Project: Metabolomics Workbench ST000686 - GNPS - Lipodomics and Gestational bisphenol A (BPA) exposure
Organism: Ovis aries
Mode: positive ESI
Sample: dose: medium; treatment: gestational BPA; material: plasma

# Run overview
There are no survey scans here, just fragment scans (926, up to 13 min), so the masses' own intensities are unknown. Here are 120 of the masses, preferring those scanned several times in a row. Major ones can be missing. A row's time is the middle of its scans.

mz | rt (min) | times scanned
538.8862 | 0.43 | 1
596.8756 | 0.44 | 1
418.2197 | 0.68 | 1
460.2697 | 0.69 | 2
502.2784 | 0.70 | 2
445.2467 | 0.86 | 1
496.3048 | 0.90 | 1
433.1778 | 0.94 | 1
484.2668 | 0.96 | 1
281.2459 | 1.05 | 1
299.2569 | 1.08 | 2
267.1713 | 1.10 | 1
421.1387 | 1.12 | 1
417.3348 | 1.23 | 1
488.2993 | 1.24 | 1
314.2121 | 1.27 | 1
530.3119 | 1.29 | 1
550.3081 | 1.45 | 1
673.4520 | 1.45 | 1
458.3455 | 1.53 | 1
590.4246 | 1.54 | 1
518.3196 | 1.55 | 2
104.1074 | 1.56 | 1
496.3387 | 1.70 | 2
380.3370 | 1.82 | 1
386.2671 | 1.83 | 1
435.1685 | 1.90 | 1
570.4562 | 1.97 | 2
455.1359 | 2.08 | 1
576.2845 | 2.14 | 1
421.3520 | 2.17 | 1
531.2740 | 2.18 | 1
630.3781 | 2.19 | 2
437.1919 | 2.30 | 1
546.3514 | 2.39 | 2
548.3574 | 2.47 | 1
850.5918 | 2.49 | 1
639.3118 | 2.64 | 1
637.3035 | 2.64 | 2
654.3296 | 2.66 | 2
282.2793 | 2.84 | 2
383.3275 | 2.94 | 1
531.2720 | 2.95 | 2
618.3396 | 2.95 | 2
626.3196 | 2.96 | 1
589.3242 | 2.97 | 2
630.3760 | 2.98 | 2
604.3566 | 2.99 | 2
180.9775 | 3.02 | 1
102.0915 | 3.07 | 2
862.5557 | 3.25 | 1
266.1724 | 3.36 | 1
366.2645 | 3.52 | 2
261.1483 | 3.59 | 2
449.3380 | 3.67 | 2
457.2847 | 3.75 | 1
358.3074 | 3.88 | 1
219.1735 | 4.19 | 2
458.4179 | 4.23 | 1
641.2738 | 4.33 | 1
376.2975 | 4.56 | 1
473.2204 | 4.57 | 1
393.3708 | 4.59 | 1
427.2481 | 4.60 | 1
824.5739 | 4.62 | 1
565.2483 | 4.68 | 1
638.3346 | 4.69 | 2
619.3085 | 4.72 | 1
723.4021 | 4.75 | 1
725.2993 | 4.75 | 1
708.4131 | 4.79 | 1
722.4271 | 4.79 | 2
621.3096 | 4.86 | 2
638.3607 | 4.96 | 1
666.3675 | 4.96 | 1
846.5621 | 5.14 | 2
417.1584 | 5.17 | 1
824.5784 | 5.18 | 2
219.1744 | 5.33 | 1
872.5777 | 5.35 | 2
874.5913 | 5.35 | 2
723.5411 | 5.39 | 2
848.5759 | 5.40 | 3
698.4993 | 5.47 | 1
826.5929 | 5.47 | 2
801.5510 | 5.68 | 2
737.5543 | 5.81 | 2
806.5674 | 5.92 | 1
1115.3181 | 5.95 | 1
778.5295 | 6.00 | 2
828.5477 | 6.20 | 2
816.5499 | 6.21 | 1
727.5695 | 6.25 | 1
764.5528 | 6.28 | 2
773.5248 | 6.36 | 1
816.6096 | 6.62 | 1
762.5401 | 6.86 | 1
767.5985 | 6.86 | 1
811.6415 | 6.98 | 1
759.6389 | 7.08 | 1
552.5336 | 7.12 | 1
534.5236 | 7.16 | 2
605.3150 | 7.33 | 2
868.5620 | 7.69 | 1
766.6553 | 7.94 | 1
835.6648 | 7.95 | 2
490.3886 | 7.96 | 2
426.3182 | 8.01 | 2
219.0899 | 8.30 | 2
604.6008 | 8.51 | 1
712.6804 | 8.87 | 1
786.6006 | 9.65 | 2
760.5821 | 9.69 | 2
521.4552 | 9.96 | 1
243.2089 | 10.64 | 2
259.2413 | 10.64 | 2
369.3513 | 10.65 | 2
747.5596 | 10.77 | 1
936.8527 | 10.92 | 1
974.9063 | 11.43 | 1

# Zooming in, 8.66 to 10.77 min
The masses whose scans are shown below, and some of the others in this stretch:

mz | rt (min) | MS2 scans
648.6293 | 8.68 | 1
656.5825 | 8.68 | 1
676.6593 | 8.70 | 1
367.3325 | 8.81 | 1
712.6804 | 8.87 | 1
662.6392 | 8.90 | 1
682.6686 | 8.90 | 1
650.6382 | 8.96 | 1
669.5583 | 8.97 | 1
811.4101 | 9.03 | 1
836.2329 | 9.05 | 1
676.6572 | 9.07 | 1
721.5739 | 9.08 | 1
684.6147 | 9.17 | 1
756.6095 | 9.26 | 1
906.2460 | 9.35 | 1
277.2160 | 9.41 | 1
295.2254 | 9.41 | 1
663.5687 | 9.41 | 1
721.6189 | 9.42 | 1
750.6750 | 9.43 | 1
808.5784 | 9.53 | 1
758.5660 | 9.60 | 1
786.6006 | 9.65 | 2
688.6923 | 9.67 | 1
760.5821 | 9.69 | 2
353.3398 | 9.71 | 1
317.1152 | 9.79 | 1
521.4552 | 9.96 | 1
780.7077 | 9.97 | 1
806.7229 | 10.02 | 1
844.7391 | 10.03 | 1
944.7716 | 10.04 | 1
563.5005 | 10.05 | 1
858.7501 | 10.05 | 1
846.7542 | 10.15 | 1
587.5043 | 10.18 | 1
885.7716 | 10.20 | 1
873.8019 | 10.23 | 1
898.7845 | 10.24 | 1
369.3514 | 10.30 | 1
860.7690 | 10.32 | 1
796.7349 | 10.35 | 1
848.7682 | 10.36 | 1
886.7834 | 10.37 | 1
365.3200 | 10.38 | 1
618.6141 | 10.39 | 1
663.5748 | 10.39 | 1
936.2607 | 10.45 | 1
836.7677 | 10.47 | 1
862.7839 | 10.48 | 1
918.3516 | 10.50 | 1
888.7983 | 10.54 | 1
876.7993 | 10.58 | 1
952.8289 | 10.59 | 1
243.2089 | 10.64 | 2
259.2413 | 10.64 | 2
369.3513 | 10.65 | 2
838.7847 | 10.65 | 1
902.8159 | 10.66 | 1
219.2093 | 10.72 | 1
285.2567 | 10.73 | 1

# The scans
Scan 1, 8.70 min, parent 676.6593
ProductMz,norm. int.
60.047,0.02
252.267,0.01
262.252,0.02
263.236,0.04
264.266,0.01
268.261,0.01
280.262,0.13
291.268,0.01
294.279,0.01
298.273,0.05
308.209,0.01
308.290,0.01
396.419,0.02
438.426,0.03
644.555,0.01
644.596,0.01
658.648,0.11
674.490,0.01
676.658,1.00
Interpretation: C44H86NO3+; most likely C44H85NO3 as [M+H]+. No structure assigned.
Annotated peaks:
- 252.267: C17H34N+
- 262.252: C18H32N+
- 263.236: C18H31O+
- 264.266: C18H34N+
- 280.262: C18H34NO+
- 291.268: C20H35O+
- 294.279: C19H36NO+
- 298.273: C18H36NO2+
- 396.419: C26H54NO+
- 658.648: C44H84NO2+
- 676.658: C44H86NO3+ (precursor)

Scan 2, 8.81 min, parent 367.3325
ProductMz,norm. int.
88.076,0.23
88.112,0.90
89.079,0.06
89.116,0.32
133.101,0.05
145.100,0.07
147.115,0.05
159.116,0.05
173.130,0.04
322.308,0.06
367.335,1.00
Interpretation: Fragments with one fitting formula: 159.116 C12H15+, 147.115 C11H15+, 145.100 C11H13+, 133.101 C10H13+, 88.112 C5H14N+, 88.076 C4H10NO+.

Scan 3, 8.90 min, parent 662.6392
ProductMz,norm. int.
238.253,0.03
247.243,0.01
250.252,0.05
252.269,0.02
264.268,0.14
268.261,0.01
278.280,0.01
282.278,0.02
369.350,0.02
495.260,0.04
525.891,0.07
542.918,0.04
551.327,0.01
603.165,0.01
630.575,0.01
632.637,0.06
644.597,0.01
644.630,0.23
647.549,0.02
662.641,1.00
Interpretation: Mass differences fit H2O to 644.630. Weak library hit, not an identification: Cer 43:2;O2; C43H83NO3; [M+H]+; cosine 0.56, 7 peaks.

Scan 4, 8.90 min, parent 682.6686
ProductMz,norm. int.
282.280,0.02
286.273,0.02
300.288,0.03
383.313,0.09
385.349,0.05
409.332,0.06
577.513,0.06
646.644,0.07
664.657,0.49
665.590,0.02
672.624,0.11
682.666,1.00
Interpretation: C43H88NO4+; most likely C43H87NO4 as [M+H]+. No structure assigned.
Annotated peaks:
- 286.273: C17H36NO2+
- 300.288: C18H38NO2+
- 646.644: C43H84NO2+
- 664.657: C43H86NO3+
- 682.666: C43H88NO4+ (precursor)

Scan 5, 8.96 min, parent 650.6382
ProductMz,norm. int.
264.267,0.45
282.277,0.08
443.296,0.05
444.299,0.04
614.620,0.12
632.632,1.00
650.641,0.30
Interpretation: A weak lead: Cer 42:1;O2, C42H83NO3, [M+H]+.
Annotated peaks:
- 264.267: C18H34N+
- 282.277: C18H36NO+
- 614.620: C42H80NO+
- 632.632: C42H82NO2+
- 650.641: C42H84NO3+ (precursor)

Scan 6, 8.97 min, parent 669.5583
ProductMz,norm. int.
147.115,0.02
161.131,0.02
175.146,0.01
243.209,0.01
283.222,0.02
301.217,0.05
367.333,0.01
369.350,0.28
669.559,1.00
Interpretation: Tentatively CC(C=CC1=C(C)CCCC1(C)C)=CC=CC(C)=CC(=O)OC1CCC2(C)C(=CCC3C2CCC2(C)C(C(C)CCCC(C)C)CCC32)C1 or a related isomer (C47H72O2, [M+H]+).
Candidates for C47H72O2 [M+H]+, with the chance of each:
- CC(C=CC1=C(C)CCCC1(C)C)=CC=CC(C)=CC(=O)OC1CCC2(C)C(=CCC3C2CCC2(C)C(C(C)CCCC(C)C)CCC32)C1, p=0.24
- CC(C=CC1=C(C)CCCC1(C)C)=CC=CC(C)=CC(=O)OC1CCC2(C)C(=CCC3C4CC(C(C)CCCC(C)C)CC4(C)CCC32)C1, p=0.11
- none of these, p=0.65
Annotated peaks:
- 147.115: C11H15+
- 161.131: C12H17+
- 243.209: C18H27+
- 301.217: C20H29O2+
- 367.333: C27H43+
- 369.350: C27H45+
- 669.559: C47H73O2+ (precursor)

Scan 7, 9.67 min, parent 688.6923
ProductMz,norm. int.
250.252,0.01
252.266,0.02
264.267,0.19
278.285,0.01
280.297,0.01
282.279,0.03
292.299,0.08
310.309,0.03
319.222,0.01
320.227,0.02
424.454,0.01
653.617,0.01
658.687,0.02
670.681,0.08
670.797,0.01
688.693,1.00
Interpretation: [M+H-H2O]+ of Cer 46:1;O2, C46H91NO3 (rule-based lipid annotation). Sum composition; the individual chains are not resolved.
Annotated peaks:
- 250.252: C17H32N+
- 264.267: C18H34N+
- 278.285: C19H36N+
- 280.297: C19H38N+
- 282.279: C18H36NO+
- 292.299: C20H38N+
- 310.309: C20H40NO+
- 658.687: C45H88NO+
- 670.681: C46H88NO+
- 688.693: C46H90NO2+ (precursor)

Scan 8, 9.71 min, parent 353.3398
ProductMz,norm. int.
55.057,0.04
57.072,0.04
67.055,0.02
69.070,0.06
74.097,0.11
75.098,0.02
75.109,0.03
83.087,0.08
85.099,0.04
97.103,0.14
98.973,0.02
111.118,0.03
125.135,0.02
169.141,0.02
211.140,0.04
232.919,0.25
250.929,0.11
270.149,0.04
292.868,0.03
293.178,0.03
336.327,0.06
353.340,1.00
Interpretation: Fragments with one fitting formula: 74.097 C4H12N+, 69.070 C5H9+.

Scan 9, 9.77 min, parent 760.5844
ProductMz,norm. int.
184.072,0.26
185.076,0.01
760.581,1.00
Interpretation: [M+H]+ of PC 34:1, C42H82NO8P (rule-based lipid annotation). Only the total of carbons and double bonds is known.
Annotated peaks:
- 184.072: C5H15NO4P+
- 760.581: C42H83NO8P+ (precursor)

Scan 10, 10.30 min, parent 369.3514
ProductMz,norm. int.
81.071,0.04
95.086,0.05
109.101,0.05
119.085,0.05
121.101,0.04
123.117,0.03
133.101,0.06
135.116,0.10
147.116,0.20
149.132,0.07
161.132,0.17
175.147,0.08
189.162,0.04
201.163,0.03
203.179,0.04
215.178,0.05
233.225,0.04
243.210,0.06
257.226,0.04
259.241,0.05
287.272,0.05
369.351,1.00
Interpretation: Ion formula C27H45+; adduct and structure open. Likely class: Steroids and steroid derivatives.
Annotated peaks:
- 95.086: C7H11+
- 109.101: C8H13+
- 119.085: C9H11+
- 121.101: C9H13+
- 123.117: C9H15+
- 133.101: C10H13+
- 135.116: C10H15+
- 147.116: C11H15+
- 149.132: C11H17+
- 161.132: C12H17+
- 175.147: C13H19+
- 189.162: C14H21+
- 201.163: C15H21+
- 203.179: C15H23+
- 215.178: C16H23+
- 233.225: C17H29+
- 243.210: C18H27+
- 257.226: C19H29+
- 259.241: C19H31+
- 287.272: C21H35+
- 369.351: C27H45+ (precursor)

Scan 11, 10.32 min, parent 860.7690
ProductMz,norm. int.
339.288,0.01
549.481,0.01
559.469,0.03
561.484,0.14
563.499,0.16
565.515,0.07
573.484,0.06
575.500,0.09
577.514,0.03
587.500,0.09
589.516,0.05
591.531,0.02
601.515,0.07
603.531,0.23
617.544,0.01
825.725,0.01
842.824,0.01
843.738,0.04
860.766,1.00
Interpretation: triacylglycerol; TG 51:3; C54H98O6; [M+NH4]+. Sum composition; the individual chains are not resolved.
Annotated peaks:
- 339.288: C21H39O3+
- 559.469: C36H63O4+
- 561.484: C36H65O4+
- 563.499: C36H67O4+
- 565.515: C36H69O4+
- 573.484: C37H65O4+
- 575.500: C37H67O4+
- 577.514: C37H69O4+
- 587.500: C38H67O4+
- 589.516: C38H69O4+
- 591.531: C38H71O4+
- 601.515: C39H69O4+
- 603.531: C39H71O4+
- 617.544: C40H73O4+
- 825.725: C54H97O5+
- 843.738: C54H99O6+
- 860.766: C54H102NO6+ (precursor)

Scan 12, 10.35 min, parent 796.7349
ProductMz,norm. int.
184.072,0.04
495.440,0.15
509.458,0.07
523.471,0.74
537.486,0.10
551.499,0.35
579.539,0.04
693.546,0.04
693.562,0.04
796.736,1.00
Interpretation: Lipid: TG 46:0 (C49H94O6, [M+NH4]+). Sum composition; the individual chains are not resolved.
Annotated peaks:
- 495.440: C31H59O4+
- 523.471: C33H63O4+
- 537.486: C34H65O4+
- 551.499: C35H67O4+
- 796.736: C49H98NO6+ (precursor)

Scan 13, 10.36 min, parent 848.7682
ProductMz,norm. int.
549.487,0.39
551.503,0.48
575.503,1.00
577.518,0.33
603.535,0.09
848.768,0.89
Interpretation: Lipid: TG 50:2 (C53H98O6, [M+NH4]+).
Annotated peaks:
- 549.487: C35H65O4+
- 551.503: C35H67O4+
- 575.503: C37H67O4+
- 577.518: C37H69O4+
- 603.535: C39H71O4+
- 848.768: C53H102NO6+ (precursor)

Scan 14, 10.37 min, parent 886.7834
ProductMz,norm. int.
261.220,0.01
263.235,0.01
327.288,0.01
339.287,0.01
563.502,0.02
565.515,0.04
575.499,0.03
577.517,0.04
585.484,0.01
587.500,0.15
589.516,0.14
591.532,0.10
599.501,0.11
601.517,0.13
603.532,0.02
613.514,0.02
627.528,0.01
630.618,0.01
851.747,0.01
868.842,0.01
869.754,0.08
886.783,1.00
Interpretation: [M+NH4]+ of TG 53:4, C56H100O6 (rule-based lipid annotation).
Annotated peaks:
- 261.220: C18H29O+
- 263.235: C18H31O+
- 327.288: C20H39O3+
- 339.287: C21H39O3+
- 563.502: C36H67O4+
- 565.515: C36H69O4+
- 575.499: C37H67O4+
- 577.517: C37H69O4+
- 585.484: C38H65O4+
- 587.500: C38H67O4+
- 589.516: C38H69O4+
- 591.532: C38H71O4+
- 599.501: C39H67O4+
- 601.517: C39H69O4+
- 603.532: C39H71O4+
- 613.514: C40H69O4+
- 630.618: C42H80NO2+
- 851.747: C56H99O5+
- 869.754: C56H101O6+
- 886.783: C56H104NO6+ (precursor)

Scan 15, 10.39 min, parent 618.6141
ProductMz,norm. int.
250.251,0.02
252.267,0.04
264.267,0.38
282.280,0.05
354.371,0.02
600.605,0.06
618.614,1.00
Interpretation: Fragments are those of a ceramide. Mass fits Cer 18:1;O2/23:0, C41H81NO3, as [M+H-H2O]+.
Annotated peaks:
- 250.251: C17H32N+
- 252.267: C17H34N+
- 264.267: C18H34N+
- 354.371: C23H48NO+
- 600.605: C41H78NO+
- 618.614: C41H80NO2+ (precursor)

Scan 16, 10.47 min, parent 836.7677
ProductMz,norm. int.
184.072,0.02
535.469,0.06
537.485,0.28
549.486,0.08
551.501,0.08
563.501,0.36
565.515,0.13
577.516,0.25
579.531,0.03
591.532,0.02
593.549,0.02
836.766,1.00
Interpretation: triacylglycerol; TG 49:1; C52H98O6; [M+NH4]+.
Annotated peaks:
- 535.469: C34H63O4+
- 537.485: C34H65O4+
- 549.486: C35H65O4+
- 551.501: C35H67O4+
- 563.501: C36H67O4+
- 565.515: C36H69O4+
- 577.516: C37H69O4+
- 579.531: C37H71O4+
- 591.532: C38H71O4+
- 593.549: C38H73O4+
- 836.766: C52H102NO6+ (precursor)

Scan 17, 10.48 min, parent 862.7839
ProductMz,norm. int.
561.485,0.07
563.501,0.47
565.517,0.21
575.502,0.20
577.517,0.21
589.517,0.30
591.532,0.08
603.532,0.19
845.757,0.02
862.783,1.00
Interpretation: [M+NH4]+ of TG 51:2, C54H100O6 (rule-based lipid annotation). Sum composition; the individual chains are not resolved.
Annotated peaks:
- 561.485: C36H65O4+
- 563.501: C36H67O4+
- 565.517: C36H69O4+
- 575.502: C37H67O4+
- 577.517: C37H69O4+
- 589.517: C38H69O4+
- 591.532: C38H71O4+
- 603.532: C39H71O4+
- 845.757: C54H101O6+
- 862.783: C54H104NO6+ (precursor)

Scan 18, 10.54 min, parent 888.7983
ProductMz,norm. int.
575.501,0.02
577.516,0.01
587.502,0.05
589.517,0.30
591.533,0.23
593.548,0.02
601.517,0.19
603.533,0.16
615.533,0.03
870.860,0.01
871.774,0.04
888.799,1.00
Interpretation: Lipid: TG 53:3 (C56H102O6, [M+NH4]+). Sum composition; the individual chains are not resolved.
Annotated peaks:
- 575.501: C37H67O4+
- 577.516: C37H69O4+
- 587.502: C38H67O4+
- 589.517: C38H69O4+
- 591.533: C38H71O4+
- 593.548: C38H73O4+
- 601.517: C39H69O4+
- 603.533: C39H71O4+
- 615.533: C40H71O4+
- 871.774: C56H103O6+
- 888.799: C56H106NO6+ (precursor)

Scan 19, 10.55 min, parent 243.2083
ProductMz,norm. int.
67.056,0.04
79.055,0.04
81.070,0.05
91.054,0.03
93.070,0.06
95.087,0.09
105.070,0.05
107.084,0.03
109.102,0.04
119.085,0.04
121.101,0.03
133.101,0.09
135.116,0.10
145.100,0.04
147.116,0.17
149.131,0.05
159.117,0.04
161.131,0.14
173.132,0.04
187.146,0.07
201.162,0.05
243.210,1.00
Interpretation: Ion formula C18H27+; adduct and structure open.
Annotated peaks:
- 81.070: C6H9+
- 91.054: C7H7+
- 93.070: C7H9+
- 105.070: C8H9+
- 119.085: C9H11+
- 121.101: C9H13+
- 133.101: C10H13+
- 135.116: C10H15+
- 147.116: C11H15+
- 149.131: C11H17+
- 159.117: C12H15+
- 161.131: C12H17+
- 173.132: C13H17+
- 201.162: C15H21+
- 243.210: C18H27+ (precursor)

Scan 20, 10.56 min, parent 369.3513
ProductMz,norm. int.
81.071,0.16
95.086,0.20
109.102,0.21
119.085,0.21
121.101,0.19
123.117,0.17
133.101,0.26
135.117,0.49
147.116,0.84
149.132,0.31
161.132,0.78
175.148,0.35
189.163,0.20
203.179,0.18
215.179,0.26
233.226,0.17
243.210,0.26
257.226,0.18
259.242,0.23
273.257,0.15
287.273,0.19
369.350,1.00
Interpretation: Ion formula C27H45+; adduct and structure open. Likely class: Steroids and steroid derivatives.
Annotated peaks:
- 109.102: C8H13+
- 119.085: C9H11+
- 121.101: C9H13+
- 123.117: C9H15+
- 133.101: C10H13+
- 135.117: C10H15+
- 147.116: C11H15+
- 149.132: C11H17+
- 161.132: C12H17+
- 175.148: C13H19+
- 189.163: C14H21+
- 203.179: C15H23+
- 215.179: C16H23+
- 233.226: C17H29+
- 243.210: C18H27+
- 257.226: C19H29+
- 259.242: C19H31+
- 273.257: C20H33+
- 287.273: C21H35+
- 369.350: C27H45+ (precursor)

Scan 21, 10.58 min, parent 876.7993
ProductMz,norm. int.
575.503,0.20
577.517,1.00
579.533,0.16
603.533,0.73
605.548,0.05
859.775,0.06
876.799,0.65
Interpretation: Lipid: TG 52:2 (C55H102O6, [M+NH4]+).
Annotated peaks:
- 575.503: C37H67O4+
- 577.517: C37H69O4+
- 579.533: C37H71O4+
- 603.533: C39H71O4+
- 605.548: C39H73O4+
- 859.775: C55H103O6+
- 876.799: C55H106NO6+ (precursor)

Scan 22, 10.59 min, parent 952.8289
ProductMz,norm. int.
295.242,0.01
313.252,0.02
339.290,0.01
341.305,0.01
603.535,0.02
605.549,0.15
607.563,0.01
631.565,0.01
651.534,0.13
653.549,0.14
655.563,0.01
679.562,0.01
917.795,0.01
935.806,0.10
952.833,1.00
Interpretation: triacylglycerol; TG 58:6; C61H106O6; [M+NH4]+. Sum composition; the individual chains are not resolved.
Annotated peaks:
- 295.242: C22H31+
- 313.252: C22H33O+
- 339.290: C21H39O3+
- 341.305: C21H41O3+
- 603.535: C39H71O4+
- 605.549: C39H73O4+
- 607.563: C39H75O4+
- 631.565: C41H75O4+
- 651.534: C43H71O4+
- 653.549: C43H73O4+
- 655.563: C43H75O4+
- 679.562: C45H75O4+
- 917.795: C61H105O5+
- 935.806: C61H107O6+
- 952.833: C61H110NO6+ (precursor)

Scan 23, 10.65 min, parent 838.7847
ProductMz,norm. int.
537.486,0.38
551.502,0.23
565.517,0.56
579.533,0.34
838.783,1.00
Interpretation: Level 3: TG 49:0 | C52H100O6 | [M+NH4]+. Only the total of carbons and double bonds is known.
Annotated peaks:
- 537.486: C34H65O4+
- 551.502: C35H67O4+
- 565.517: C36H69O4+
- 579.533: C37H71O4+
- 838.783: C52H104NO6+ (precursor)

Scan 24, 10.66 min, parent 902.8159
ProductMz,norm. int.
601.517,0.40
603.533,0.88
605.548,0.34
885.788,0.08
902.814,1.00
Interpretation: [M+NH4]+ of TG 54:3, C57H104O6 (rule-based lipid annotation). Sum composition; the individual chains are not resolved.
Annotated peaks:
- 601.517: C39H69O4+
- 603.533: C39H71O4+
- 605.548: C39H73O4+
- 885.788: C57H105O6+
- 902.814: C57H108NO6+ (precursor)

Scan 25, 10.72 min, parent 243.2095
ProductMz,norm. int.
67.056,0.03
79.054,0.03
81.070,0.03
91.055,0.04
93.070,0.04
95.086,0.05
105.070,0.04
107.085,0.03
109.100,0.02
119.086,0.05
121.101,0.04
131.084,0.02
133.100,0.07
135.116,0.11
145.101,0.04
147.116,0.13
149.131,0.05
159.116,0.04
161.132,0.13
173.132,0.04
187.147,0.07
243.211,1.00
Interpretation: Ion formula C18H27+; adduct and structure open.
Annotated peaks:
- 79.054: C6H7+
- 81.070: C6H9+
- 91.055: C7H7+
- 93.070: C7H9+
- 105.070: C8H9+
- 107.085: C8H11+
- 121.101: C9H13+
- 131.084: C10H11+
- 133.100: C10H13+
- 135.116: C10H15+
- 145.101: C11H13+
- 147.116: C11H15+
- 149.131: C11H17+
- 159.116: C12H15+
- 161.132: C12H17+
- 173.132: C13H17+
- 187.147: C14H19+
- 243.211: C18H27+ (precursor)

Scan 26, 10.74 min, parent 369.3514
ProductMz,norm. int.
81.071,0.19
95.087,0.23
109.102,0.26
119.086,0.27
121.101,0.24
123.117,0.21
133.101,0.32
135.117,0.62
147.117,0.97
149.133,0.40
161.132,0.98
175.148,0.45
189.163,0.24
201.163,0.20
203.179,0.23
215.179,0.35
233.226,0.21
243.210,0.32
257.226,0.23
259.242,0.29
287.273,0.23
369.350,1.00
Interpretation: Ion formula C27H45+; adduct and structure open.
Annotated peaks:
- 109.102: C8H13+
- 119.086: C9H11+
- 121.101: C9H13+
- 123.117: C9H15+
- 133.101: C10H13+
- 135.117: C10H15+
- 147.117: C11H15+
- 149.133: C11H17+
- 161.132: C12H17+
- 175.148: C13H19+
- 189.163: C14H21+
- 201.163: C15H21+
- 203.179: C15H23+
- 215.179: C16H23+
- 233.226: C17H29+
- 243.210: C18H27+
- 257.226: C19H29+
- 259.242: C19H31+
- 287.273: C21H35+
- 369.350: C27H45+ (precursor)

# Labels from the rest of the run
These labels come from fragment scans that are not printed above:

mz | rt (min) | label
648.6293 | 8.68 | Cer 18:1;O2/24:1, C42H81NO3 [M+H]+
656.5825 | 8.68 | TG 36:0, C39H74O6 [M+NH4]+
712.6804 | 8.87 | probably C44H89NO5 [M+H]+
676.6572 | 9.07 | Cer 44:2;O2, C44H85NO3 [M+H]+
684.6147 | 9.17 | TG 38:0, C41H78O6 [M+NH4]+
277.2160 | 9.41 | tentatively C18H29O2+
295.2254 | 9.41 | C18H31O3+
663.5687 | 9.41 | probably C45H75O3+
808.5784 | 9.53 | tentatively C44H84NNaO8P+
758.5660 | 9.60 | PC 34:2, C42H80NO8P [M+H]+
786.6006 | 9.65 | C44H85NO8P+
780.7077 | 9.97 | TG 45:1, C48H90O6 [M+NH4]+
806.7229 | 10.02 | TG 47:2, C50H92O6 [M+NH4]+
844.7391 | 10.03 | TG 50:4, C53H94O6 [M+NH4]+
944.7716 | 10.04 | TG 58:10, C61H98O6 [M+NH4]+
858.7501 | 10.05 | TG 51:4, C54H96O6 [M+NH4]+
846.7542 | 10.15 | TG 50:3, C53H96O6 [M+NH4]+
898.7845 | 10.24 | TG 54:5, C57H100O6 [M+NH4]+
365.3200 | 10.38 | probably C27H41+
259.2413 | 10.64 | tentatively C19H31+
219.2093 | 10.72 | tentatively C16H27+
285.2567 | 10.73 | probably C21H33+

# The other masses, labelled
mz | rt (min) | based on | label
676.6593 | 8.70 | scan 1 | probably C44H85NO3 [M+H]+
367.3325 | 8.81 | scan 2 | unknown
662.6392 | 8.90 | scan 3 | unknown
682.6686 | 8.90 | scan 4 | probably C43H87NO4 [M+H]+
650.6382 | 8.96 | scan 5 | tentatively Cer 42:1;O2, C42H83NO3 [M+H]+
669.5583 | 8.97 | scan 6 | tentatively CC(C=CC1=C(C)CCCC1(C)C)=CC=CC(C)=CC(=O)OC1CCC2(C)C(=CCC3C2CCC2(C)C(C(C)CCCC(C)C)CCC32)C1 or an isomer, C47H72O2 [M+H]+
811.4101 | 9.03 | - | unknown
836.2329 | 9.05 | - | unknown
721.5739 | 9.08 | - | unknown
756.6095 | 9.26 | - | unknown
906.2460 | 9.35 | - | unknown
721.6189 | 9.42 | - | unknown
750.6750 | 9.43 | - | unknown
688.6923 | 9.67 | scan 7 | Cer 46:1;O2, C46H91NO3 [M+H-H2O]+
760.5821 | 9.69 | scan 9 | PC 34:1, C42H82NO8P [M+H]+
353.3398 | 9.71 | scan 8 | unknown
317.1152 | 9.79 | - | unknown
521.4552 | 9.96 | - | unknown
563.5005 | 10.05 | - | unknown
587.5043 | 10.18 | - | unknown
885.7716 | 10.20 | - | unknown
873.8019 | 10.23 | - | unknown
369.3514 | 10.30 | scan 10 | C27H45+
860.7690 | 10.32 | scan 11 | TG 51:3, C54H98O6 [M+NH4]+
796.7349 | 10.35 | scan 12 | TG 46:0, C49H94O6 [M+NH4]+
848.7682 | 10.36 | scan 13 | TG 50:2, C53H98O6 [M+NH4]+
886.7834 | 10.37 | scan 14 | TG 53:4, C56H100O6 [M+NH4]+
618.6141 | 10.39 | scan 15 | Cer 18:1;O2/23:0, C41H81NO3 [M+H-H2O]+
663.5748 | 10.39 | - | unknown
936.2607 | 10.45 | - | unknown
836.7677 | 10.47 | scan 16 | TG 49:1, C52H98O6 [M+NH4]+
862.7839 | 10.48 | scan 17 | TG 51:2, C54H100O6 [M+NH4]+
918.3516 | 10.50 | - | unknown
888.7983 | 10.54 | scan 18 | TG 53:3, C56H102O6 [M+NH4]+
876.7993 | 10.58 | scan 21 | TG 52:2, C55H102O6 [M+NH4]+
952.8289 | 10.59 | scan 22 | TG 58:6, C61H106O6 [M+NH4]+
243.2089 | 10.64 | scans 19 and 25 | C18H27+
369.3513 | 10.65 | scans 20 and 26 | C27H45+
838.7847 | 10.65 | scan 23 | TG 49:0, C52H100O6 [M+NH4]+
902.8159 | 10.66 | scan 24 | TG 54:3, C57H104O6 [M+NH4]+